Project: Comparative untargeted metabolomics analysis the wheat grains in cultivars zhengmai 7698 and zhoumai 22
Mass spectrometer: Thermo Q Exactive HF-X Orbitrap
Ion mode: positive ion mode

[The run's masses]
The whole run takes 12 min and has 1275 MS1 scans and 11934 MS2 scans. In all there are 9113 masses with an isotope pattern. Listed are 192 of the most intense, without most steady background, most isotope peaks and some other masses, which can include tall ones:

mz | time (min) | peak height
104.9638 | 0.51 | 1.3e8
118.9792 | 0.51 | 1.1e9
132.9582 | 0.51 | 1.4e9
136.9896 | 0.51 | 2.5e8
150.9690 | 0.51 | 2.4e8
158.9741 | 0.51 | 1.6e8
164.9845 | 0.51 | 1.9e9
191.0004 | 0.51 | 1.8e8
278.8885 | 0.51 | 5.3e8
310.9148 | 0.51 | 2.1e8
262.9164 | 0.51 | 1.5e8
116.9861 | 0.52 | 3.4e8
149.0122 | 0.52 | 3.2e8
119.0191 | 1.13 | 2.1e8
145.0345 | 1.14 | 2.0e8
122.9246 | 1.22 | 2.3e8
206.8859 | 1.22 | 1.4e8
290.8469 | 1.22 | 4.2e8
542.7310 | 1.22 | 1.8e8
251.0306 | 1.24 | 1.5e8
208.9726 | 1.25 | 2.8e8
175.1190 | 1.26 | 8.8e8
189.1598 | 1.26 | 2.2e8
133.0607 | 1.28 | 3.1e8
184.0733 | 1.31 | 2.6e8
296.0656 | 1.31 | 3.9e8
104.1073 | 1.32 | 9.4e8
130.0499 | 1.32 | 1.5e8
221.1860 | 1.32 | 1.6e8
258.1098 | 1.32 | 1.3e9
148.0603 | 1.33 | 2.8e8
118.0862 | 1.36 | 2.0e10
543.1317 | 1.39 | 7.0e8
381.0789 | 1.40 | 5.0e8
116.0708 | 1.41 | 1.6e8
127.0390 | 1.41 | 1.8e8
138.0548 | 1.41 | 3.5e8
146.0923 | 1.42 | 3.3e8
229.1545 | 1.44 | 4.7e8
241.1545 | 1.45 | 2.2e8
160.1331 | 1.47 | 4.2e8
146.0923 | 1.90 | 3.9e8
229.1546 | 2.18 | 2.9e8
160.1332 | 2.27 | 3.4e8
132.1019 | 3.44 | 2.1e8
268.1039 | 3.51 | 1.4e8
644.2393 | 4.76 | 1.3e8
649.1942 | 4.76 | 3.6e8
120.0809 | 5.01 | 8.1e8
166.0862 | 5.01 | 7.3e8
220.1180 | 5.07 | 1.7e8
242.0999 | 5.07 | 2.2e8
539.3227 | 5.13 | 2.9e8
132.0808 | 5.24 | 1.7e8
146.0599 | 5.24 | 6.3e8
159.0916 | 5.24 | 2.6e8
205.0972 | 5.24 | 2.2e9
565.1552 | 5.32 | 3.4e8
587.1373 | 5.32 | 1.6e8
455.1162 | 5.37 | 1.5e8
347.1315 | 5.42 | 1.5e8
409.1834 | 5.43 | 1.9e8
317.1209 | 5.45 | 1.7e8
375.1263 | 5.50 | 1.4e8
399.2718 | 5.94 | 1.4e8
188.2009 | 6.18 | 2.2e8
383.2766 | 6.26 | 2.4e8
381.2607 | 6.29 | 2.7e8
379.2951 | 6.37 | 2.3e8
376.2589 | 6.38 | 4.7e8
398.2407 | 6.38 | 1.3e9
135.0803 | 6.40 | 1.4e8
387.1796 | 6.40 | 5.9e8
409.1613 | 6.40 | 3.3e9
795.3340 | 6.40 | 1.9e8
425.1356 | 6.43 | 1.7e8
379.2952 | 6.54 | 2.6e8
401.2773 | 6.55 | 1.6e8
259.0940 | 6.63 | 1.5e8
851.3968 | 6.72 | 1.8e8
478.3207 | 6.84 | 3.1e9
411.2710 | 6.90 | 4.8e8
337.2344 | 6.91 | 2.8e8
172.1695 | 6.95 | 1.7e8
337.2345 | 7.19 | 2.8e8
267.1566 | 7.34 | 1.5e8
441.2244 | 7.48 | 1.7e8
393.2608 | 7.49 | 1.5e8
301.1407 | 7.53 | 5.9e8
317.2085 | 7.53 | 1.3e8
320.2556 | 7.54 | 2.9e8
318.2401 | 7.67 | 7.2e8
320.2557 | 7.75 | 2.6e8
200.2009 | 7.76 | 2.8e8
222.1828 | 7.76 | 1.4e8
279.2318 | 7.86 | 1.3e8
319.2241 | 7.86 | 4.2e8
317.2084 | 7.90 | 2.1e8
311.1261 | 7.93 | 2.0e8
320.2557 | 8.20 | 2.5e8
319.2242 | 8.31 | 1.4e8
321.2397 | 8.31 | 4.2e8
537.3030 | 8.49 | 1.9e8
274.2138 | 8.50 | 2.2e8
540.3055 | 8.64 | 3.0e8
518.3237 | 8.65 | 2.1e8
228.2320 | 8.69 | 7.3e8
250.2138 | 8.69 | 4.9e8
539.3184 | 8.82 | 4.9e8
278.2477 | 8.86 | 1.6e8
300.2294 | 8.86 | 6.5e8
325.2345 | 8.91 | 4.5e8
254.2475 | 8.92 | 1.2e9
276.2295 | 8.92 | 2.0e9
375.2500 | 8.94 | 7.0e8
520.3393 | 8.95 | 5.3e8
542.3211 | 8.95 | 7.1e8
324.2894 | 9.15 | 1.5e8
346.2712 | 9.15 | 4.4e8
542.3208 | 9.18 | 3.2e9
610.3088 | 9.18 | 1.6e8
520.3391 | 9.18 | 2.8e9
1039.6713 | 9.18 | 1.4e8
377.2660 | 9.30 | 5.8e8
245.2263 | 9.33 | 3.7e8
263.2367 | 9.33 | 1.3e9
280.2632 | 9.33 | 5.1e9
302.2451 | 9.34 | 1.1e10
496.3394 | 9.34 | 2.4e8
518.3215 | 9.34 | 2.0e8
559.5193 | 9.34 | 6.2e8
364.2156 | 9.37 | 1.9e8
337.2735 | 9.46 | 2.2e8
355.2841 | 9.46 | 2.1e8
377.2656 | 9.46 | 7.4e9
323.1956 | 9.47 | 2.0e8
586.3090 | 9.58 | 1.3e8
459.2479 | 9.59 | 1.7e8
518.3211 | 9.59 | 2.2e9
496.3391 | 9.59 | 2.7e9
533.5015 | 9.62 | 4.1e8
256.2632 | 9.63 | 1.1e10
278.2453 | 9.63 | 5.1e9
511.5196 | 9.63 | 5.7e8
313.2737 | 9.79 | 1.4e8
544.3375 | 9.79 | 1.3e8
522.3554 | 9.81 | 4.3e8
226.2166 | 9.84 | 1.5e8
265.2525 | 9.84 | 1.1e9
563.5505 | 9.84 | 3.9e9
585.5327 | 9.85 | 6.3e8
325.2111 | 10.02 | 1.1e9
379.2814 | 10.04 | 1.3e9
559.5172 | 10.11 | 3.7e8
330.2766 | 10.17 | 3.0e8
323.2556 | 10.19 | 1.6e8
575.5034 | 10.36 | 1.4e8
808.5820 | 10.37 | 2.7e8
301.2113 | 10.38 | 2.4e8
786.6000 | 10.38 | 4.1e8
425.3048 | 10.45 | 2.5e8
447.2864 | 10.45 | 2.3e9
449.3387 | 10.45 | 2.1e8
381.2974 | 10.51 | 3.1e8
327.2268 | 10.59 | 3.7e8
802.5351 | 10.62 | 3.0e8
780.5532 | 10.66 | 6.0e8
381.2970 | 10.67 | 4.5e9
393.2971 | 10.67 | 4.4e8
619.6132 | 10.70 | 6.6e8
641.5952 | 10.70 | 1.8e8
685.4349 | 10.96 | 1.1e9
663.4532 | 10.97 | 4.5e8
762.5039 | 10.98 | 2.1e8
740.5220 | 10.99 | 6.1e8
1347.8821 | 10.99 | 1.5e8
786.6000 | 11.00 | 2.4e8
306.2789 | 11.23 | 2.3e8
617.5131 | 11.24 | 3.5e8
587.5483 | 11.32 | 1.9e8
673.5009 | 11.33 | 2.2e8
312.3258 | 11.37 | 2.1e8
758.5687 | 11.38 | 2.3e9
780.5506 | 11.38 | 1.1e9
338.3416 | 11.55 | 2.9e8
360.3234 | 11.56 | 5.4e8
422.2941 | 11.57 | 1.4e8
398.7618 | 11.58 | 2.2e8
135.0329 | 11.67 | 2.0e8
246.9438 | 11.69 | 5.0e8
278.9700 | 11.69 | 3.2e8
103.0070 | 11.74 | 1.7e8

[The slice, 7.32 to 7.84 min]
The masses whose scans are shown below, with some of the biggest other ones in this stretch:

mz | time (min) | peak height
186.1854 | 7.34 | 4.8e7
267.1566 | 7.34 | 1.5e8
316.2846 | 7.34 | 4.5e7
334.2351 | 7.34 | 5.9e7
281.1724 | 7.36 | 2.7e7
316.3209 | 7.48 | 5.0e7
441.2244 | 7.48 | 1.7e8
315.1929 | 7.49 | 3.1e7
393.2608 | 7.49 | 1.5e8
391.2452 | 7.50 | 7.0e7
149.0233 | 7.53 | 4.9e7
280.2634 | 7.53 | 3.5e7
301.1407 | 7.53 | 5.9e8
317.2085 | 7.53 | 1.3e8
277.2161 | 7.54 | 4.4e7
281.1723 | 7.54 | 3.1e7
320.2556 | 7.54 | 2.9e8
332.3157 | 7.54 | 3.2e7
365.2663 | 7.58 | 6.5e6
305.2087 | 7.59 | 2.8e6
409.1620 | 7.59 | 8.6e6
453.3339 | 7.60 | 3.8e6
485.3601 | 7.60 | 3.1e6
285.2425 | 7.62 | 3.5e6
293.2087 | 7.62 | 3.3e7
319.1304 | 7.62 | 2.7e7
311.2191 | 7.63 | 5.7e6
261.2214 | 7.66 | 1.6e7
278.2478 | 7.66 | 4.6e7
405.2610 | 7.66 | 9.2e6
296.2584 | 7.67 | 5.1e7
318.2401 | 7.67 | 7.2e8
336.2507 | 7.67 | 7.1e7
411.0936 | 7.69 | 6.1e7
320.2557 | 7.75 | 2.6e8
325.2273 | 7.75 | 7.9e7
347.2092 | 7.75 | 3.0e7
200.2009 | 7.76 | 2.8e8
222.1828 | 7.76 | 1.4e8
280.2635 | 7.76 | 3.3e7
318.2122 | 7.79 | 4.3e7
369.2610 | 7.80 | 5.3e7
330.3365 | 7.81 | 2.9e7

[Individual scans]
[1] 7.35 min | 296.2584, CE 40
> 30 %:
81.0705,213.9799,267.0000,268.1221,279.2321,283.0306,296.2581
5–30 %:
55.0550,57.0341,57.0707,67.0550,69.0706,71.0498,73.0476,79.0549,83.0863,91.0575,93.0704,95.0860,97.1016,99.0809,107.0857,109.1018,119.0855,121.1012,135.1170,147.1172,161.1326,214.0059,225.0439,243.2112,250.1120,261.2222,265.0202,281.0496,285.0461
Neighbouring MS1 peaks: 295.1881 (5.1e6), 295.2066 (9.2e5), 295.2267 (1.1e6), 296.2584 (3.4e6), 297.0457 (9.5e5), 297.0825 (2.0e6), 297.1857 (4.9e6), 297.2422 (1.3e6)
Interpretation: Ion formula probably C18H34NO2+.

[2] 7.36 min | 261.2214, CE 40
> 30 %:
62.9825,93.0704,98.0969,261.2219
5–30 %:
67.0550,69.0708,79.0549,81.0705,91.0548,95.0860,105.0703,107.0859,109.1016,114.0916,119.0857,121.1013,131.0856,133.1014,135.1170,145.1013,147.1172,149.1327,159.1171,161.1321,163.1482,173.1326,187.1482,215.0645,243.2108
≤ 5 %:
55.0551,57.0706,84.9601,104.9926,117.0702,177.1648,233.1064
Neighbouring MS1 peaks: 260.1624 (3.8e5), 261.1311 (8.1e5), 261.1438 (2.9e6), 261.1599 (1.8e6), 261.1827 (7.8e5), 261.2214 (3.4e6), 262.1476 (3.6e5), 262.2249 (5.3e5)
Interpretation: Composition C18H29O+; not identified further. The spectrum may be mixed.
Peak formulas, by exact mass:
55.0551: C4H7+
57.0706: C4H9+
67.0550: C5H7+ loss of C13H22O
69.0708: C5H9+ loss of C13H20O
79.0549: C6H7+ loss of C12H22O
81.0705: C6H9+ loss of C12H20O
91.0548: C7H7+ loss of C11H22O
93.0704: C7H9+ loss of C11H20O
95.0860: C7H11+ loss of C11H18O
105.0703: C8H9+ loss of C10H20O
107.0859: C8H11+ loss of C10H18O
109.1016: C8H13+ loss of C10H16O
117.0702: C9H9+ loss of C9H20O
119.0857: C9H11+ loss of C9H18O
121.1013: C9H13+ loss of C9H16O
131.0856: C10H11+ loss of C8H18O
133.1014: C10H13+ loss of C8H16O
135.1170: C10H15+ loss of C8H14O
145.1013: C11H13+ loss of C7H16O
147.1172: C11H15+ loss of C7H14O
149.1327: C11H17+ loss of C7H12O
159.1171: C12H15+ loss of C6H14O
161.1321: C12H17+ loss of C6H12O
163.1482: C12H19+ loss of C6H10O
173.1326: C13H17+ loss of C5H12O
177.1648: C13H21+ loss of C5H8O
187.1482: C14H19+ loss of C4H10O
243.2108: C18H27+ loss of H2O
261.2219: C18H29O+ (precursor)

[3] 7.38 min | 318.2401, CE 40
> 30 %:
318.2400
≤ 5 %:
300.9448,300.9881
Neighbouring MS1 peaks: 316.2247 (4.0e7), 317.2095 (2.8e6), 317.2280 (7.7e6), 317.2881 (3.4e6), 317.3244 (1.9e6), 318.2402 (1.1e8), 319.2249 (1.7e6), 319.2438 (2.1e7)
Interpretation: Comes out with scan 1, and the two masses fit one molecule, C18H33NO2, as [M+H]+ there and [M+Na]+ here. So this ion is probably C18H33NNaO2+.

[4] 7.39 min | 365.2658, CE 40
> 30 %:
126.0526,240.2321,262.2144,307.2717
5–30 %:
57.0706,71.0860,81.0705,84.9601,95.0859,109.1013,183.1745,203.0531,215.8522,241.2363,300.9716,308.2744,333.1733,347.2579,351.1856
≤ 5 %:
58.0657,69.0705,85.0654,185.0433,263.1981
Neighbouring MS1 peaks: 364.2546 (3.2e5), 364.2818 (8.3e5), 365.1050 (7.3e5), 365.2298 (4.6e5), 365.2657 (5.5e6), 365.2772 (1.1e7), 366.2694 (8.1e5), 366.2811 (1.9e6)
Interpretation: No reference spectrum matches. No confident formula. Low-mass fragments fit 109.1013 C8H13+, 95.0859 C7H11+, 81.0705 C6H9+, 71.0860 C5H11+, 57.0706 C4H9+. The spectrum may be mixed.

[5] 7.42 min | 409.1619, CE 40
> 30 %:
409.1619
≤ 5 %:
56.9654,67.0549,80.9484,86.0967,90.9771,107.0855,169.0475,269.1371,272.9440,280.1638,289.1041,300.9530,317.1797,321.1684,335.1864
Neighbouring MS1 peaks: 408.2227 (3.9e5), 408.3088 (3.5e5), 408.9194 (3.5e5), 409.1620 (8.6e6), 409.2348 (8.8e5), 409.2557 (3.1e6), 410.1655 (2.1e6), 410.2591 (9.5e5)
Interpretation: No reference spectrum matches. No confident formula. Low-mass fragments fit 107.0855 C8H11+, 86.0967 C5H12N+, 67.0549 C5H7+. Commonly read as 86.0967 (leucine or isoleucine immonium), though other structures fit.

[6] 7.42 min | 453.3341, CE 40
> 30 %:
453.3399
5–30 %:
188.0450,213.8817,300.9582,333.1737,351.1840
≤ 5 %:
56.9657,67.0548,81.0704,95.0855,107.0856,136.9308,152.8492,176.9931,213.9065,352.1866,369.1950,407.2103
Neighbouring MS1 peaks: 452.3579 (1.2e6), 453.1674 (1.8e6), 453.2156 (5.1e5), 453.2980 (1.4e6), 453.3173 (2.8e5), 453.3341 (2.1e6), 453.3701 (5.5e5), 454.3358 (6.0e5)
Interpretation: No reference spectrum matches. No confident formula. Low-mass fragments fit 107.0856 C8H11+, 95.0855 C7H11+, 81.0704 C6H9+, 67.0548 C5H7+. The spectrum may be mixed.

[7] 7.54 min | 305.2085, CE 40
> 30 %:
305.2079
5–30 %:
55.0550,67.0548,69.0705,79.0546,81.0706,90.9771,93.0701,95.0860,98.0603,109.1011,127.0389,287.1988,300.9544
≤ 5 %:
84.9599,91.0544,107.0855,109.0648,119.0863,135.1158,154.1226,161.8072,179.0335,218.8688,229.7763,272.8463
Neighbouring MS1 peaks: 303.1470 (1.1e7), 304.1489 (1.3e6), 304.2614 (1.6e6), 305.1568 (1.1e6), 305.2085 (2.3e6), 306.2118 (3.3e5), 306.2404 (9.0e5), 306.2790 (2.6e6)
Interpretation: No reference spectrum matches. No confident formula. Mass differences fit H2O to 287.1988. Low-mass fragments fit 109.1011 C8H13+, 109.0648 C7H9O+, 107.0855 C8H11+, 98.0603 C5H8NO+, 95.0860 C7H11+, 93.0701 C7H9+, 91.0544 C7H7+, 81.0706 C6H9+, 79.0546 C6H7+, 69.0705 C5H9+, 67.0548 C5H7+, 55.0550 C4H7+. Commonly read as 91.0544 (benzyl or tropylium), though other structures fit.

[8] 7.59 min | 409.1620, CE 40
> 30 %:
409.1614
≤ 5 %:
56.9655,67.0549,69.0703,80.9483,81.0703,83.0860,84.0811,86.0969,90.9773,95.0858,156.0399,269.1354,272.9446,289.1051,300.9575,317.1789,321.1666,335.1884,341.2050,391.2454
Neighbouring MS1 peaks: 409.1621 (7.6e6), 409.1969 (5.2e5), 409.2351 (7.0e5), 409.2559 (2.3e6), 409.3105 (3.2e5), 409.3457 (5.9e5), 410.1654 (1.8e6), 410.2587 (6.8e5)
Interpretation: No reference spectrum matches. No confident formula. Low-mass fragments fit 95.0858 C7H11+, 86.0969 C5H12N+, 84.0811 C5H10N+, 83.0860 C6H11+, 81.0703 C6H9+, 69.0703 C5H9+, 67.0549 C5H7+. Commonly read as 86.0969 (leucine or isoleucine immonium), 84.0811 (lysine or pipecolate immonium), though other structures fit.

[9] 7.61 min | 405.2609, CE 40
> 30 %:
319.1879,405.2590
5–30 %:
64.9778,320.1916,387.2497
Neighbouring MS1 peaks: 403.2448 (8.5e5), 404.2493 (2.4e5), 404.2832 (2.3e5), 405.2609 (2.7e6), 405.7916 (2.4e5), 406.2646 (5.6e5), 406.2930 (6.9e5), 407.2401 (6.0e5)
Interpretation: Ion C22H38NaO5+, likely [M+Na]+ of C22H38O5; structure open. Class: Prenol lipids.
Peak formulas, by exact mass:
319.1879: C17H28NaO4+ loss of C5H10O
405.2590: C22H38NaO5+ (precursor)

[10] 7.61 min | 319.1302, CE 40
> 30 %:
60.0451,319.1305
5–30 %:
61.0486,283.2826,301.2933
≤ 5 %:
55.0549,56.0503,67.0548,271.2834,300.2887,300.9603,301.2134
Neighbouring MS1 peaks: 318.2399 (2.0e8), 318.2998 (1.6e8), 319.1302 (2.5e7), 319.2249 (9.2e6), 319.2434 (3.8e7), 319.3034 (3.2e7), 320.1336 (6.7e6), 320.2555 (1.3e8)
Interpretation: Composition C19H20NaO3+; not identified further. Another ion of the same compound would help confirm this. The spectrum may be mixed.

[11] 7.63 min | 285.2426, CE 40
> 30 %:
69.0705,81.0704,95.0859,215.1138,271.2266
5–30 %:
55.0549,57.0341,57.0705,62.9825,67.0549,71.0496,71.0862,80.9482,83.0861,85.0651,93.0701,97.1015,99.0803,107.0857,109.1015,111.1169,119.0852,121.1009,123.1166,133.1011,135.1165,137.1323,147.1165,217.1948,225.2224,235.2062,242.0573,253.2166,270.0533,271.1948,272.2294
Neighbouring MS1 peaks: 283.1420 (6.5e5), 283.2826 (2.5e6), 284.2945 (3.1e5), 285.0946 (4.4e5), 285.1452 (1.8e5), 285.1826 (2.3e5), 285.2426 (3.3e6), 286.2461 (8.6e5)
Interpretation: Ion C17H33O3+, likely [M+H]+ of C17H32O3; structure open.
Peak formulas, by exact mass:
55.0549: C4H7+
57.0341: C3H5O+
57.0705: C4H9+
67.0549: C5H7+
69.0705: C5H9+
71.0496: C4H7O+
71.0862: C5H11+
81.0704: C6H9+
83.0861: C6H11+
85.0651: C5H9O+
93.0701: C7H9+
95.0859: C7H11+ loss of C10H22O3
97.1015: C7H13+ loss of C10H20O3
99.0803: C6H11O+ loss of C11H22O2
107.0857: C8H11+
109.1015: C8H13+ loss of C9H20O3
111.1169: C8H15+ loss of C9H18O3
119.0852: C9H11+
121.1009: C9H13+
123.1166: C9H15+ loss of C8H18O3
133.1011: C10H13+
135.1165: C10H15+
137.1323: C10H17+ loss of C7H16O3
147.1165: C11H15+
217.1948: C16H25+
225.2224: C15H29O+ loss of C2H4O2
235.2062: C16H27O+
253.2166: C16H29O2+ loss of CH4O
271.2266: C16H31O3+ loss of CH2
Chance of each structure for C17H32O3 [M+H]+:
0.10 methyl 12-oxohexadecanoate, CCCCC(=O)CCCCCCCCCCC(=O)OC
0.03 methyl 11-oxohexadecanoate, CCCCCC(=O)CCCCCCCCCC(=O)OC
0.87 something else

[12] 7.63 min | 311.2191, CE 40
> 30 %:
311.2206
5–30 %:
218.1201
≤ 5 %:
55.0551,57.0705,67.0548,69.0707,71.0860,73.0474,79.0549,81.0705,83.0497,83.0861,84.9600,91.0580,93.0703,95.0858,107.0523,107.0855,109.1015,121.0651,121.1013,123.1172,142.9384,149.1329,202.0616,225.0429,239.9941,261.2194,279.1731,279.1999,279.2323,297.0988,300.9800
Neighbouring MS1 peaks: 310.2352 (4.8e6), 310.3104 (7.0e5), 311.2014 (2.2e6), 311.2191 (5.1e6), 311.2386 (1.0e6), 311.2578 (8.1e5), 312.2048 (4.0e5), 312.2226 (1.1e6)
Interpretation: Ion formula probably C16H32NaO4+.

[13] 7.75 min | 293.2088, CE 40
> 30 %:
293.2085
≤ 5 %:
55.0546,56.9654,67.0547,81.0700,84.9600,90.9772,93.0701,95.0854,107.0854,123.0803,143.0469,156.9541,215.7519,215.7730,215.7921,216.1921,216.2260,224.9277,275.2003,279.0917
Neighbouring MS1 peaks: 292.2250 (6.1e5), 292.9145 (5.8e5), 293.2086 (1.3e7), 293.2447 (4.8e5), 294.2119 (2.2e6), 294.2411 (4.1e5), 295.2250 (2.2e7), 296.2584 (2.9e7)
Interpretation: Ion formula probably C16H30NaO3+. Another ion of the same compound would help confirm this.

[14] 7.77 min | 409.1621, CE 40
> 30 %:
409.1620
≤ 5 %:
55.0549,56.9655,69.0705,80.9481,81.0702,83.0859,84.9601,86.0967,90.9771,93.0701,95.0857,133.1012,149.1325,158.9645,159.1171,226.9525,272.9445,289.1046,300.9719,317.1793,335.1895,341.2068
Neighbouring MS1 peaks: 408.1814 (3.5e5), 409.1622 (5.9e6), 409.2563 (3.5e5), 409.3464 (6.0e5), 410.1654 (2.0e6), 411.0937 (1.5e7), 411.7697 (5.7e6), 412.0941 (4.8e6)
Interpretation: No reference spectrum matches. No confident formula. Low-mass fragments fit 159.1171 C12H15+, 149.1325 C11H17+, 133.1012 C10H13+, 95.0857 C7H11+, 93.0701 C7H9+, 86.0967 C5H12N+, 83.0859 C6H11+, 81.0702 C6H9+, 69.0705 C5H9+, 55.0549 C4H7+. Commonly read as 86.0967 (leucine or isoleucine immonium), though other structures fit.

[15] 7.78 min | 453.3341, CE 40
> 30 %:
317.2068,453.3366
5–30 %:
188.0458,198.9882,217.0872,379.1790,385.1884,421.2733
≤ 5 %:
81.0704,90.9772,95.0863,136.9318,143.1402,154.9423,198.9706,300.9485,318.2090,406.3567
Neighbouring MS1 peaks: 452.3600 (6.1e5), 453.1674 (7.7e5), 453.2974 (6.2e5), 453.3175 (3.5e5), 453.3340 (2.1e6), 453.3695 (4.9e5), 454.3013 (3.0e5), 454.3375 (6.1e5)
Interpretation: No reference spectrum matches. No confident formula. Low-mass fragments fit 95.0863 C7H11+, 81.0704 C6H9+. The spectrum may be mixed.

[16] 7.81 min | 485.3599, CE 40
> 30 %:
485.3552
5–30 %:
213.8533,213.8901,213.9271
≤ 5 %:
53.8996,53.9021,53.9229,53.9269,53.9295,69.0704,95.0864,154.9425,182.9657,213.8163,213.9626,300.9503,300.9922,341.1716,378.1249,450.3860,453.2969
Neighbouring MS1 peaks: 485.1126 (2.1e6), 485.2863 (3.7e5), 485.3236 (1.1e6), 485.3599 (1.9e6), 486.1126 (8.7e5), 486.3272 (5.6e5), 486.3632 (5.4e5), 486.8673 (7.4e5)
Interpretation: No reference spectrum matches. No confident formula. Low-mass fragments fit 95.0864 C7H11+, 69.0704 C5H9+. The spectrum may be mixed.

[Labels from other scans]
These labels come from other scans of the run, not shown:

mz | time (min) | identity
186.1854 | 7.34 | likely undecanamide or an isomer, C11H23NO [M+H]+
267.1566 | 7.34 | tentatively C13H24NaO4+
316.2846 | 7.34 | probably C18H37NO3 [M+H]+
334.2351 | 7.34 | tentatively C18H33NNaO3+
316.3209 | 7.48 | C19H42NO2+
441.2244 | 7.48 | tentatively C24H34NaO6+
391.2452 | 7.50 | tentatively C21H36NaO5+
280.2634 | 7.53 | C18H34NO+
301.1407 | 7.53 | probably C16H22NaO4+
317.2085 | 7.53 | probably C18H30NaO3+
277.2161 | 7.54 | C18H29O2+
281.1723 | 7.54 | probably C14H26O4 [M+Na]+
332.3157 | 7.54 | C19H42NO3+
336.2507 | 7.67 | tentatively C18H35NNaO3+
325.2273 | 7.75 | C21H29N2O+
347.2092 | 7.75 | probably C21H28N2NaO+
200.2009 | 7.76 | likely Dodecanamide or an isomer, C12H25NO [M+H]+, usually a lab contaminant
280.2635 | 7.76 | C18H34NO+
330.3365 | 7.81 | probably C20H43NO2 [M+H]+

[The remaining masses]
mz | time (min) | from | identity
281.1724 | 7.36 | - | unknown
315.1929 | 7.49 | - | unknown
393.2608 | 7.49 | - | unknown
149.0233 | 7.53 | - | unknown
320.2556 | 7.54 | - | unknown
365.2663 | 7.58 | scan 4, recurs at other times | unknown (perhaps background, or a peak's tail)
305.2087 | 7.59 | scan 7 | unknown
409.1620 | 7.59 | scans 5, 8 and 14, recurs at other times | unknown (perhaps background, or a peak's tail)
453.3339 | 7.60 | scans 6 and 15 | unknown
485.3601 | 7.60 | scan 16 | unknown
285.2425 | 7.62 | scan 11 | probably C17H32O3 [M+H]+
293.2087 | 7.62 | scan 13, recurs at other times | tentatively C16H30NaO3+ (perhaps background, or a peak's tail)
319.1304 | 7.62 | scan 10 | probably C19H20NaO3+ (the spectrum may be mixed)
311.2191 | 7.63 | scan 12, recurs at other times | tentatively C16H32NaO4+ (perhaps background, or a peak's tail)
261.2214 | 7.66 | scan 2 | C18H29O+ (the spectrum may be mixed)
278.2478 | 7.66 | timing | probably [M+H-H2O]+ of the molecule that gives 296.2584 (tentatively C18H33NO2)
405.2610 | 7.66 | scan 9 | probably C22H38O5 [M+Na]+
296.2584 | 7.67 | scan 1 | tentatively C18H34NO2+, which with 318.2401 and 278.2478 fits [M+H]+ of C18H33NO2
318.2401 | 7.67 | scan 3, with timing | probably [M+Na]+ of the molecule that gives 296.2584 (tentatively C18H33NO2)
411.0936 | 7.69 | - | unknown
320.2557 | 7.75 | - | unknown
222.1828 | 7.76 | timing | probably [M+Na]+ of the molecule that gives 200.2009 (likely Dodecanamide or an isomer), usually a lab contaminant
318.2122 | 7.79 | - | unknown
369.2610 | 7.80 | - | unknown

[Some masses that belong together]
- At 7.67 min, 3 masses probably come from one molecule, C18H33NO2: 296.2584 [M+H]+, 318.2401 [M+Na]+ and 278.2478 [M+H-H2O]+.
- At 7.76 min, 2 masses probably come from one molecule, likely Dodecanamide or an isomer (C12H25NO), usually a lab contaminant: 200.2009 [M+H]+ and 222.1828 [M+Na]+.